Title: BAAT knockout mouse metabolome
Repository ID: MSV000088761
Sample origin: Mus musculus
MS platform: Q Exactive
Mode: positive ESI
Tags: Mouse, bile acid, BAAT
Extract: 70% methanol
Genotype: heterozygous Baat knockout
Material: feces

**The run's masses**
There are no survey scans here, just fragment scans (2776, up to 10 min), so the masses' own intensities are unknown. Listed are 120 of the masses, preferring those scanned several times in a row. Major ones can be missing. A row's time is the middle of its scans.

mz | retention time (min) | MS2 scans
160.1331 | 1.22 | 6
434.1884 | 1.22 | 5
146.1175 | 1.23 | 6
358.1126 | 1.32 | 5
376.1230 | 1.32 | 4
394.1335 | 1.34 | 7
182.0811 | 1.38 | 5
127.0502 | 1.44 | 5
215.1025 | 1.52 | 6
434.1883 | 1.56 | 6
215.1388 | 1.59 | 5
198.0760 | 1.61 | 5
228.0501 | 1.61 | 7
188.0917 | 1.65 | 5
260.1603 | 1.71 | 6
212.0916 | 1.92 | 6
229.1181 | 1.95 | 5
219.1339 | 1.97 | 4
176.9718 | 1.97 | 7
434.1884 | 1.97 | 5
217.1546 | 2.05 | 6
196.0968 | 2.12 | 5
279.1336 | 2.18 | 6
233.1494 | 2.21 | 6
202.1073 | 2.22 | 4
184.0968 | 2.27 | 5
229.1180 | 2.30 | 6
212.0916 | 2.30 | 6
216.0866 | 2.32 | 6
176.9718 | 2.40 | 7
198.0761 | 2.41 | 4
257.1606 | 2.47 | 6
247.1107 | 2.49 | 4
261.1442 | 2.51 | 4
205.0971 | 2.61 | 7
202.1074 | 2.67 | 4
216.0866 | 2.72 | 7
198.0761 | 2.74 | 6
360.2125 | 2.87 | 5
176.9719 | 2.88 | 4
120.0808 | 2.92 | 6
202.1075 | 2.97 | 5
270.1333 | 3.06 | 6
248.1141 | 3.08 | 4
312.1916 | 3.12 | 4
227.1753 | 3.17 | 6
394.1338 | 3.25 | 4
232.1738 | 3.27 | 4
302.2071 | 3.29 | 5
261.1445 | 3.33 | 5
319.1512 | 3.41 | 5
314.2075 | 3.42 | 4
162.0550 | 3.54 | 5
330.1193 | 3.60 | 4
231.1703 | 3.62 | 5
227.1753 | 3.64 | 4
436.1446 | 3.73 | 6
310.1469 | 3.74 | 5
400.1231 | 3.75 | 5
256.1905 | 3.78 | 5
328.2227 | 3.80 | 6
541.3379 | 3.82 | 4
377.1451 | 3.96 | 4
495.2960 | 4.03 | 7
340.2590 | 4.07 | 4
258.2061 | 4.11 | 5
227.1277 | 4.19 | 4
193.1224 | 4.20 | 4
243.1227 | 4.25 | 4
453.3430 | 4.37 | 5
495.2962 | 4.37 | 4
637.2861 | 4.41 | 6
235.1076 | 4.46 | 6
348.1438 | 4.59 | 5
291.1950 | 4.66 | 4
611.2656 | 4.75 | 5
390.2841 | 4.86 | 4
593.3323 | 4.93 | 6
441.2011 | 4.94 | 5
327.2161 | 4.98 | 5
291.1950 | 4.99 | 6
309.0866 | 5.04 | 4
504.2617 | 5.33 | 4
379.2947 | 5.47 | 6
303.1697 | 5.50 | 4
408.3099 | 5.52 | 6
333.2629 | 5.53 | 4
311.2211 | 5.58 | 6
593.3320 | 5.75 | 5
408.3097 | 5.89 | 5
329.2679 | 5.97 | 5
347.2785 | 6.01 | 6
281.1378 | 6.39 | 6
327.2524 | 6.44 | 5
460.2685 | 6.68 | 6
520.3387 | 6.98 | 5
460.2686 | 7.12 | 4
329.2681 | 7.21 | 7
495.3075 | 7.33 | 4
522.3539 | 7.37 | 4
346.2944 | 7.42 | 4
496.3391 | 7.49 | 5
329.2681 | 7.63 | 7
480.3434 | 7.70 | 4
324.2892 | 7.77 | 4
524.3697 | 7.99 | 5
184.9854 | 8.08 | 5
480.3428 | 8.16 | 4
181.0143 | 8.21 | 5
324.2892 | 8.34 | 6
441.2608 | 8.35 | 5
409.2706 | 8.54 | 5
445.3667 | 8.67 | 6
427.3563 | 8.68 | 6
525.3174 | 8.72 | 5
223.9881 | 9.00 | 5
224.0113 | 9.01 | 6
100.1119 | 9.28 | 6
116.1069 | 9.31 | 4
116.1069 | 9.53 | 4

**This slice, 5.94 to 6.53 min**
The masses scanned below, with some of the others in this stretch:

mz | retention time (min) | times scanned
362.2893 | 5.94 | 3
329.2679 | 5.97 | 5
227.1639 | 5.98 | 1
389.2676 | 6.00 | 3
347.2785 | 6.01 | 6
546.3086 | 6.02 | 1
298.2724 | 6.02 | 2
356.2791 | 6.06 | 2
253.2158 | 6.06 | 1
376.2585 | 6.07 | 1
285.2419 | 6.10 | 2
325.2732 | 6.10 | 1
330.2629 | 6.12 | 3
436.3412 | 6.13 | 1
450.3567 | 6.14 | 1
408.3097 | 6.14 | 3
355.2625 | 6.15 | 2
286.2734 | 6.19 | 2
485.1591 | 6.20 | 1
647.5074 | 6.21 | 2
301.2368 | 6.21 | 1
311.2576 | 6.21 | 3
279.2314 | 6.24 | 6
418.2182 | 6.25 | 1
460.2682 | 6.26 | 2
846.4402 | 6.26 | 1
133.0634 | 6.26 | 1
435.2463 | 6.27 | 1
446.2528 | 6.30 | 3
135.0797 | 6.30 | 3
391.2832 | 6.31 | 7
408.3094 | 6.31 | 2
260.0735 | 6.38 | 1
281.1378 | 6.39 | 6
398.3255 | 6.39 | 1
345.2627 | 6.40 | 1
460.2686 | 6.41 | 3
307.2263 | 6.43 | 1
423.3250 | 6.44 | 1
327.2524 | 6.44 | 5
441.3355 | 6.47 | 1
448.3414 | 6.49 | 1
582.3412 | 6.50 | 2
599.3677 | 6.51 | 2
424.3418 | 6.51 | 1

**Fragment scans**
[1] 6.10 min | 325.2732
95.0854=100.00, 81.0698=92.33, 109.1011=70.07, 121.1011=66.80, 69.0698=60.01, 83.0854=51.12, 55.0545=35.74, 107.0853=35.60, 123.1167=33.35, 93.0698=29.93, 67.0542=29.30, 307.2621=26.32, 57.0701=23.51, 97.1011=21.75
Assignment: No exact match. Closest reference: FA 16:1 ([M+H]+ 255.2319), shifted by +70.0419 (+C4H6O). Likely C20H36O3, observed as [M+H]+. The scaffold is a hypothesis.
Annotated peaks: 55.0545 C4H7+; 57.0701 C4H9+; 67.0542 C5H7+; 69.0698 C5H9+; 81.0698 C6H9+; 83.0854 C6H11+; 93.0698 C7H9+; 95.0854 C7H11+; 97.1011 C7H13+; 107.0853 C8H11+; 109.1011 C8H13+; 121.1011 C9H13+; 123.1167 C9H15+; 307.2621 C20H35O2+ loss of H2O

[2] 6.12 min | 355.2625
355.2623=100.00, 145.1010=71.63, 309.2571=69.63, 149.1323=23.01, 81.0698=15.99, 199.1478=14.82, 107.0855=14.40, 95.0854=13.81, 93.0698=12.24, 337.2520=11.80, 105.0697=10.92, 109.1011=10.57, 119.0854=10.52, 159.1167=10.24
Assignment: Ion formula C24H35O2+; adduct and structure open. Estimated probability 1.00. Likely class: Steroids and steroid derivatives. Possibly formed in the source.
Annotated peaks: 81.0698 C6H9+; 93.0698 C7H9+; 95.0854 C7H11+; 105.0697 C8H9+; 107.0855 C8H11+; 109.1011 C8H13+; 119.0854 C9H11+; 145.1010 C11H13+; 149.1323 C11H17+; 159.1167 C12H15+; 199.1478 C15H19+; 309.2571 C23H33+ loss of CH2O2; 337.2520 C24H33O+ loss of H2O; 355.2623 C24H35O2+ precursor

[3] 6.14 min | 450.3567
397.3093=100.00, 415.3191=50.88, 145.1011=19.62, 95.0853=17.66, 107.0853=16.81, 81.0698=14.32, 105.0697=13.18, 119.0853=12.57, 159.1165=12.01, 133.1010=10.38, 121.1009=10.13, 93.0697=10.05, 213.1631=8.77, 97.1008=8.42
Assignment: Ion formula C27H48NO4+; adduct and structure open. Estimated probability 1.00. Likely class: Steroids and steroid derivatives.
Annotated peaks: 81.0698 C6H9+; 93.0697 C7H9+; 95.0853 C7H11+; 97.1008 C7H13+; 105.0697 C8H9+; 107.0853 C8H11+; 119.0853 C9H11+; 121.1009 C9H13+; 133.1010 C10H13+; 145.1011 C11H13+; 159.1165 C12H15+; 213.1631 C16H21+; 397.3093 C27H41O2+ loss of 2 H2O + NH3; 415.3191 C27H43O3+ loss of H2O + NH3

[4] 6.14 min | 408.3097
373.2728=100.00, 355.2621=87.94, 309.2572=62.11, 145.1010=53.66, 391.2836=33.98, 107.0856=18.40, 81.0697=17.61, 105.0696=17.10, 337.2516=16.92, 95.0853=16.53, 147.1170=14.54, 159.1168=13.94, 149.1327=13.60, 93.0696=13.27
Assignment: Level 2: 12-Ketolithocholic acid | C24H38O4 | [M+NH4]+ | C1CC(O)CC2CCC3C(CC(=O)C4(C)C(C(C)CCC(=O)O)CCC34)C12C.
Annotated peaks: 81.0697 C6H9+; 93.0696 C7H9+; 95.0853 C7H11+; 105.0696 C8H9+; 107.0856 C8H11+; 145.1010 C11H13+; 147.1170 C11H15+; 149.1327 C11H17+; 159.1168 C12H15+; 309.2572 C23H33+; 337.2516 C24H33O+; 355.2621 C24H35O2+ loss of 2 H2O + NH3; 373.2728 C24H37O3+ loss of H2O + NH3; 391.2836 C24H39O4+ loss of NH3

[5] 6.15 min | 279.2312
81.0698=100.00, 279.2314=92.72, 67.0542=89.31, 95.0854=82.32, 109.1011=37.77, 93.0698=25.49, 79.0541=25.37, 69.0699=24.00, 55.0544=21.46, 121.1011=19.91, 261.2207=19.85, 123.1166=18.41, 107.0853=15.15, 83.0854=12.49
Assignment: Ion formula C18H31O2+; adduct and structure open. Estimated probability 1.00. Likely class: Fatty Acyls.
Annotated peaks: 55.0544 C4H7+; 67.0542 C5H7+; 69.0699 C5H9+; 79.0541 C6H7+; 81.0698 C6H9+; 83.0854 C6H11+; 93.0698 C7H9+; 95.0854 C7H11+; 107.0853 C8H11+; 109.1011 C8H13+; 121.1011 C9H13+; 123.1166 C9H15+; 261.2207 C18H29O+ loss of H2O; 279.2314 C18H31O2+ precursor

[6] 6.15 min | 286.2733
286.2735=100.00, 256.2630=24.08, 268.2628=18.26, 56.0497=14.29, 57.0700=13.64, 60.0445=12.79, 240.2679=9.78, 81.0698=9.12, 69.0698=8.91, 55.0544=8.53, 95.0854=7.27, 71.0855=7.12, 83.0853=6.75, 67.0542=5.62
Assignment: Ion formula C17H36NO2+; adduct and structure open. Estimated probability 1.00. Likely class: Organooxygen compounds.
Annotated peaks: 55.0544 C4H7+; 56.0497 C3H6N+; 57.0700 C4H9+; 60.0445 C2H6NO+; 67.0542 C5H7+; 69.0698 C5H9+; 71.0855 C5H11+; 81.0698 C6H9+; 83.0853 C6H11+; 95.0854 C7H11+; 240.2679 C16H34N+ loss of CH2O2; 256.2630 C16H34NO+ loss of CH2O; 268.2628 C17H34NO+ loss of H2O; 286.2735 C17H36NO2+ precursor

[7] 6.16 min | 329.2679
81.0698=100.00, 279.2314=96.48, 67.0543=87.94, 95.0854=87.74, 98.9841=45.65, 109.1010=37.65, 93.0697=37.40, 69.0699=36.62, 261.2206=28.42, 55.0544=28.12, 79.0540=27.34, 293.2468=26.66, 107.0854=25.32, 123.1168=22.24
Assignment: Ion C19H37O4+, likely [M+H]+ of C19H36O4; structure open. Estimated probability 0.85.
Annotated peaks: 55.0544 C4H7+; 67.0543 C5H7+; 69.0699 C5H9+; 79.0540 C6H7+; 81.0698 C6H9+; 93.0697 C7H9+; 95.0854 C7H11+; 107.0854 C8H11+; 109.1010 C8H13+; 123.1168 C9H15+; 261.2206 C18H29O+; 279.2314 C18H31O2+; 293.2468 C19H33O2+ loss of 2 H2O

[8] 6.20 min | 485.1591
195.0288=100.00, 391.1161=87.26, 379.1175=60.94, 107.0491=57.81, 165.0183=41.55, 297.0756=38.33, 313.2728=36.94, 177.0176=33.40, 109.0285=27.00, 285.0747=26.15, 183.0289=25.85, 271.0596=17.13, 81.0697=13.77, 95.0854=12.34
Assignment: Ion C29H25O7+, likely [M+H]+ of C29H24O7; structure open. Estimated probability 0.96.
Annotated peaks: 81.0697 C6H9+; 95.0854 C7H11+; 107.0491 C7H7O+; 109.0285 C6H5O2+; 165.0183 C8H5O4+; 177.0176 C9H5O4+; 183.0289 C8H7O5+; 195.0288 C9H7O5+; 271.0596 C15H11O5+; 285.0747 C16H13O5+; 297.0756 C17H13O5+; 379.1175 C22H19O6+; 391.1161 C23H19O6+ loss of C6H6O

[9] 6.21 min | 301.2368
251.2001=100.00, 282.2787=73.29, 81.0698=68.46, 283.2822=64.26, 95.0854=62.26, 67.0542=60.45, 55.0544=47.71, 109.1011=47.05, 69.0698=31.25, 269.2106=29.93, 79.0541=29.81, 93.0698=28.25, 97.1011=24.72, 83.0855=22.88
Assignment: Ion C17H33O4+, likely [M+H]+ of C17H32O4; structure open. Estimated probability 0.98.
Annotated peaks: 55.0544 C4H7+; 67.0542 C5H7+; 69.0698 C5H9+; 79.0541 C6H7+; 81.0698 C6H9+; 83.0855 C6H11+; 93.0698 C7H9+; 95.0854 C7H11+; 97.1011 C7H13+; 109.1011 C8H13+; 251.2001 C16H27O2+; 269.2106 C16H29O3+ loss of CH4O

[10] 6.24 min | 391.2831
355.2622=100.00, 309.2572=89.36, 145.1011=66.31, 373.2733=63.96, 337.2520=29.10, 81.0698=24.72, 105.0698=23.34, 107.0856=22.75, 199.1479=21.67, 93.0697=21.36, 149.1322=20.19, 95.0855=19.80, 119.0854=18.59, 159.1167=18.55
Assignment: Ion formula C24H39O4+; adduct and structure open. Estimated probability 1.00. Likely class: Steroids and steroid derivatives.
Annotated peaks: 81.0698 C6H9+; 93.0697 C7H9+; 95.0855 C7H11+; 105.0698 C8H9+; 107.0856 C8H11+; 119.0854 C9H11+; 145.1011 C11H13+; 149.1322 C11H17+; 159.1167 C12H15+; 199.1479 C15H19+; 309.2572 C23H33+; 337.2520 C24H33O+ loss of 3 H2O; 355.2622 C24H35O2+ loss of 2 H2O; 373.2733 C24H37O3+ loss of H2O

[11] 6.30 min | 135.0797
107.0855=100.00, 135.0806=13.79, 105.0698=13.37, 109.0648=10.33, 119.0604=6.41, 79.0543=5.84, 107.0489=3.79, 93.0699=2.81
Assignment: Ion formula C9H11O+; adduct and structure open. Possibly formed in the source. Estimated probability 1.00.
Annotated peaks: 79.0543 C6H7+ loss of C3H4O; 105.0698 C8H9+ loss of CH2O; 107.0855 C8H11+ loss of CO; 109.0648 C7H9O+ loss of C2H2; 135.0806 C9H11O+ precursor

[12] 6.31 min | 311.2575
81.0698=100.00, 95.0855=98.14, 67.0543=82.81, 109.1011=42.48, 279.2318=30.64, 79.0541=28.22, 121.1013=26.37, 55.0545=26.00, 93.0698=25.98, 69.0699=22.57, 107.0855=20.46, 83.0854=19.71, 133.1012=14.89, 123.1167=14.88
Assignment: Ion formula C19H35O3+; adduct and structure open. Estimated probability 1.00. Likely class: Fatty Acyls.
Annotated peaks: 55.0545 C4H7+; 67.0543 C5H7+; 69.0699 C5H9+; 79.0541 C6H7+; 81.0698 C6H9+; 83.0854 C6H11+; 93.0698 C7H9+; 95.0855 C7H11+; 107.0855 C8H11+; 109.1011 C8H13+; 121.1013 C9H13+; 123.1167 C9H15+; 133.1012 C10H13+; 279.2318 C18H31O2+ loss of CH4O

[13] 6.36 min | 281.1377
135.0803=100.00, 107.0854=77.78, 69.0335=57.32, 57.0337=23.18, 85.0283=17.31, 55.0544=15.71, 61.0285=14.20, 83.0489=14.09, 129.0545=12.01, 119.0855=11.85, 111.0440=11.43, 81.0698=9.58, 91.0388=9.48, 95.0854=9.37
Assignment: Ion formula C15H21O5+; adduct and structure open. Estimated probability 1.00.
Annotated peaks: 55.0544 C4H7+; 57.0337 C3H5O+; 61.0285 C2H5O2+; 69.0335 C4H5O+; 81.0698 C6H9+; 83.0489 C5H7O+; 85.0283 C4H5O2+; 91.0388 C3H7O3+; 95.0854 C7H11+; 107.0854 C8H11+; 111.0440 C6H7O2+; 119.0855 C9H11+; 129.0545 C6H9O3+; 135.0803 C9H11O+
Ranked candidates for C15H22O6 [M+H-H2O]+: Cc1ccc(C2OC(CO)C(O)C(C(O)CO)O2)cc1C: 27%; Cc1ccc(C2OCC(O)C(C(O)C(O)CO)O2)cc1C: 9%; Cc1ccc(C2OCC(O)C(C(O)C(O)CO)O2)c(C)c1: 7%; not listed: 57%

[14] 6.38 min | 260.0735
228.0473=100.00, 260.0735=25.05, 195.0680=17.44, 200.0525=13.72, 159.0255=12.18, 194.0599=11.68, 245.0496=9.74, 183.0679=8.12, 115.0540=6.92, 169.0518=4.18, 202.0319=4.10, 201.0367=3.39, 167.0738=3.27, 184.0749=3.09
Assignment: Ion formula C14H14NO2S+; adduct and structure open. Estimated probability 0.99.
Annotated peaks: 115.0540 C9H7+; 159.0255 C10H7S+; 194.0599 C13H8NO+; 195.0680 C13H9NO+•; 200.0525 C12H10NS+ loss of C2H4O2; 202.0319 C11H8NOS+ loss of C3H6O; 228.0473 C13H10NOS+ loss of CH4O; 260.0735 C14H14NO2S+ precursor

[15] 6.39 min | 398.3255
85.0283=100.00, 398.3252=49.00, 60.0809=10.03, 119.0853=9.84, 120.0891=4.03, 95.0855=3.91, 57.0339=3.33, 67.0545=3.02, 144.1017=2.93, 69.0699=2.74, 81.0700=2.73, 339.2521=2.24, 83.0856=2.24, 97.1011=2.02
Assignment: Level 3: CAR 16:1 | C23H43NO4 | [M+H]+.
Annotated peaks: 60.0809 C3H10N+; 85.0283 C4H5O2+; 119.0853 C9H11+; 398.3252 C23H44NO4+ precursor

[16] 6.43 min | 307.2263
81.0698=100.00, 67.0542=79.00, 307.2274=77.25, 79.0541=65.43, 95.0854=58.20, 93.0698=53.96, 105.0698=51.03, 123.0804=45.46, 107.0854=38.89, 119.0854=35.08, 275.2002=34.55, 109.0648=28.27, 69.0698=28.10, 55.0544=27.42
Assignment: Ion C19H31O3+, likely [M+H]+ of C19H30O3; structure open. Estimated probability 0.70.
Annotated peaks: 55.0544 C4H7+; 67.0542 C5H7+; 69.0698 C5H9+; 79.0541 C6H7+; 81.0698 C6H9+; 93.0698 C7H9+; 95.0854 C7H11+; 105.0698 C8H9+; 107.0854 C8H11+; 109.0648 C7H9O+; 119.0854 C9H11+; 123.0804 C8H11O+; 275.2002 C18H27O2+ loss of CH4O; 307.2274 C19H31O3+ precursor

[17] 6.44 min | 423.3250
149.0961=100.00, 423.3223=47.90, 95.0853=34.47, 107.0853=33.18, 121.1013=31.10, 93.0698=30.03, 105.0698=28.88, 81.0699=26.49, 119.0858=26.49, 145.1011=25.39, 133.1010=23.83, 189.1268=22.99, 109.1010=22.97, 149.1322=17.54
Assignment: Ion formula C29H43O2+; adduct and structure open. Estimated probability 0.99.
Annotated peaks: 81.0699 C6H9+; 93.0698 C7H9+; 95.0853 C7H11+; 105.0698 C8H9+; 107.0853 C8H11+; 109.1010 C8H13+; 119.0858 C9H11+; 121.1013 C9H13+; 133.1010 C10H13+; 145.1011 C11H13+; 149.0961 C10H13O+; 149.1322 C11H17+; 189.1268 C13H17O+; 423.3223 C29H43O2+ precursor

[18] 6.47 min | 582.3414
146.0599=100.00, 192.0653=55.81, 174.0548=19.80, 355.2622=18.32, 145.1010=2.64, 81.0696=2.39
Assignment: Ion C34H48NO7+, likely [M+H]+ of C34H47NO7; structure open. Estimated probability 0.98. Likely class: Steroids and steroid derivatives.
Annotated peaks: 146.0599 C9H8NO+; 174.0548 C10H8NO2+; 192.0653 C10H10NO3+; 355.2622 C24H35O2+
Ranked candidates for C34H47NO7 [M+H]+: CC(CCC(=O)O)C1CCC2C3C(O)CC4CC(OC(=O)CC5C(=O)Nc6ccccc65)CCC4(C)C3CC(O)C12C (in silico): 17%; not listed: 83%

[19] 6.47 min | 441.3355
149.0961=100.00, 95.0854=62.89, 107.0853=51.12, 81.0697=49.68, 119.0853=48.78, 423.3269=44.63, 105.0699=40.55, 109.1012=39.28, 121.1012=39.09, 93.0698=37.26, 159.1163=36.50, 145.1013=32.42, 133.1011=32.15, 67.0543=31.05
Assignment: Ion formula C29H45O3+; adduct and structure open. Estimated probability 0.99.
Annotated peaks: 67.0543 C5H7+; 81.0697 C6H9+; 93.0698 C7H9+; 95.0854 C7H11+; 105.0699 C8H9+; 107.0853 C8H11+; 109.1012 C8H13+; 119.0853 C9H11+; 121.1012 C9H13+; 133.1011 C10H13+; 145.1013 C11H13+; 149.0961 C10H13O+; 159.1163 C12H15+; 423.3269 C29H43O2+ loss of H2O

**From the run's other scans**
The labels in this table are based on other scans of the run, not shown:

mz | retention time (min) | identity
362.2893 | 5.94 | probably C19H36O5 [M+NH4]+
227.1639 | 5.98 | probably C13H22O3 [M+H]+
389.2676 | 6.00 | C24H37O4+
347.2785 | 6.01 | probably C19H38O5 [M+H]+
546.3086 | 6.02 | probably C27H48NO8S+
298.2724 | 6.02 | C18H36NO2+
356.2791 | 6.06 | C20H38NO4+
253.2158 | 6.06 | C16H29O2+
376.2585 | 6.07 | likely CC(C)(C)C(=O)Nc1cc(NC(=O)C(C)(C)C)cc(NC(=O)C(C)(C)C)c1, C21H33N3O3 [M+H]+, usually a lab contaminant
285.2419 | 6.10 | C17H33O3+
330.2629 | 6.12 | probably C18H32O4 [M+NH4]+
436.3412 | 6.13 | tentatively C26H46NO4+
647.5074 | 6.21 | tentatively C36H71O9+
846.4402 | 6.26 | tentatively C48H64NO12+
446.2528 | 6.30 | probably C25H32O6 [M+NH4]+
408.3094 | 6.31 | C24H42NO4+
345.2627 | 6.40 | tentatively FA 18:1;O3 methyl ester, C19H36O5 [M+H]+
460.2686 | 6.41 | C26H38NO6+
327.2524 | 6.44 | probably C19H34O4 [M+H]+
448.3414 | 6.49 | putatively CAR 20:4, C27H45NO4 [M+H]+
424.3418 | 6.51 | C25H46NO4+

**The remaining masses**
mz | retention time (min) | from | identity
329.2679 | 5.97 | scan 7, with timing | probably [M+H-H2O]+ of the molecule that gives 347.2785 (C19H38O5)
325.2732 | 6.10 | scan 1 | probably C20H36O3 [M+H]+
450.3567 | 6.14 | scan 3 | C27H48NO4+
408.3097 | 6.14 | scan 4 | putatively 12-Ketolithocholic acid, C24H38O4 [M+NH4]+
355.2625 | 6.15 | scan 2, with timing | probably [M+H-2H2O]+ of the molecule that gives 408.3097 (putatively 12-Ketolithocholic acid)
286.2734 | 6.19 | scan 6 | C17H36NO2+
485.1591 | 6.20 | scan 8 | probably C29H24O7 [M+H]+
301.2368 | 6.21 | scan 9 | probably C17H32O4 [M+H]+
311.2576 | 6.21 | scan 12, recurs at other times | C19H35O3+ (perhaps background, or a peak's tail)
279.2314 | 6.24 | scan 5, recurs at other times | C18H31O2+ (perhaps background, or a peak's tail)
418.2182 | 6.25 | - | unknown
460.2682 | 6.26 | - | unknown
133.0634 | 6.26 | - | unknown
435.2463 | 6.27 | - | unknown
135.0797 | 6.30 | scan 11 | C9H11O+
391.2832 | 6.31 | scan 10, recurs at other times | C24H39O4+ (perhaps background, or a peak's tail)
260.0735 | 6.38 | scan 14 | C14H14NO2S+
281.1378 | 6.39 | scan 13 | C15H21O5+
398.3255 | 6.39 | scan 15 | CAR 16:1, C23H43NO4 [M+H]+
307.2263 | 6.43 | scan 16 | probably C19H30O3 [M+H]+
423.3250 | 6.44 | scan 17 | C29H43O2+
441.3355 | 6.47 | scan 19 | C29H45O3+
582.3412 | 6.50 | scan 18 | probably C34H47NO7 [M+H]+
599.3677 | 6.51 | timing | probably [M+NH4]+ of the molecule that gives 582.3412 (C34H47NO7)

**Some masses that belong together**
- At 6.01 min, 2 masses probably come from one molecule, C19H38O5: 347.2785 [M+H]+ and 329.2679 [M+H-H2O]+.
- At 6.14 min, 2 masses probably come from one molecule, putatively 12-Ketolithocholic acid (C24H38O4): 408.3097 [M+NH4]+ and 355.2625 [M+H-2H2O]+.
- At 6.50 min, 2 masses probably come from one molecule, C34H47NO7: 582.3412 [M+H]+ and 599.3677 [M+NH4]+.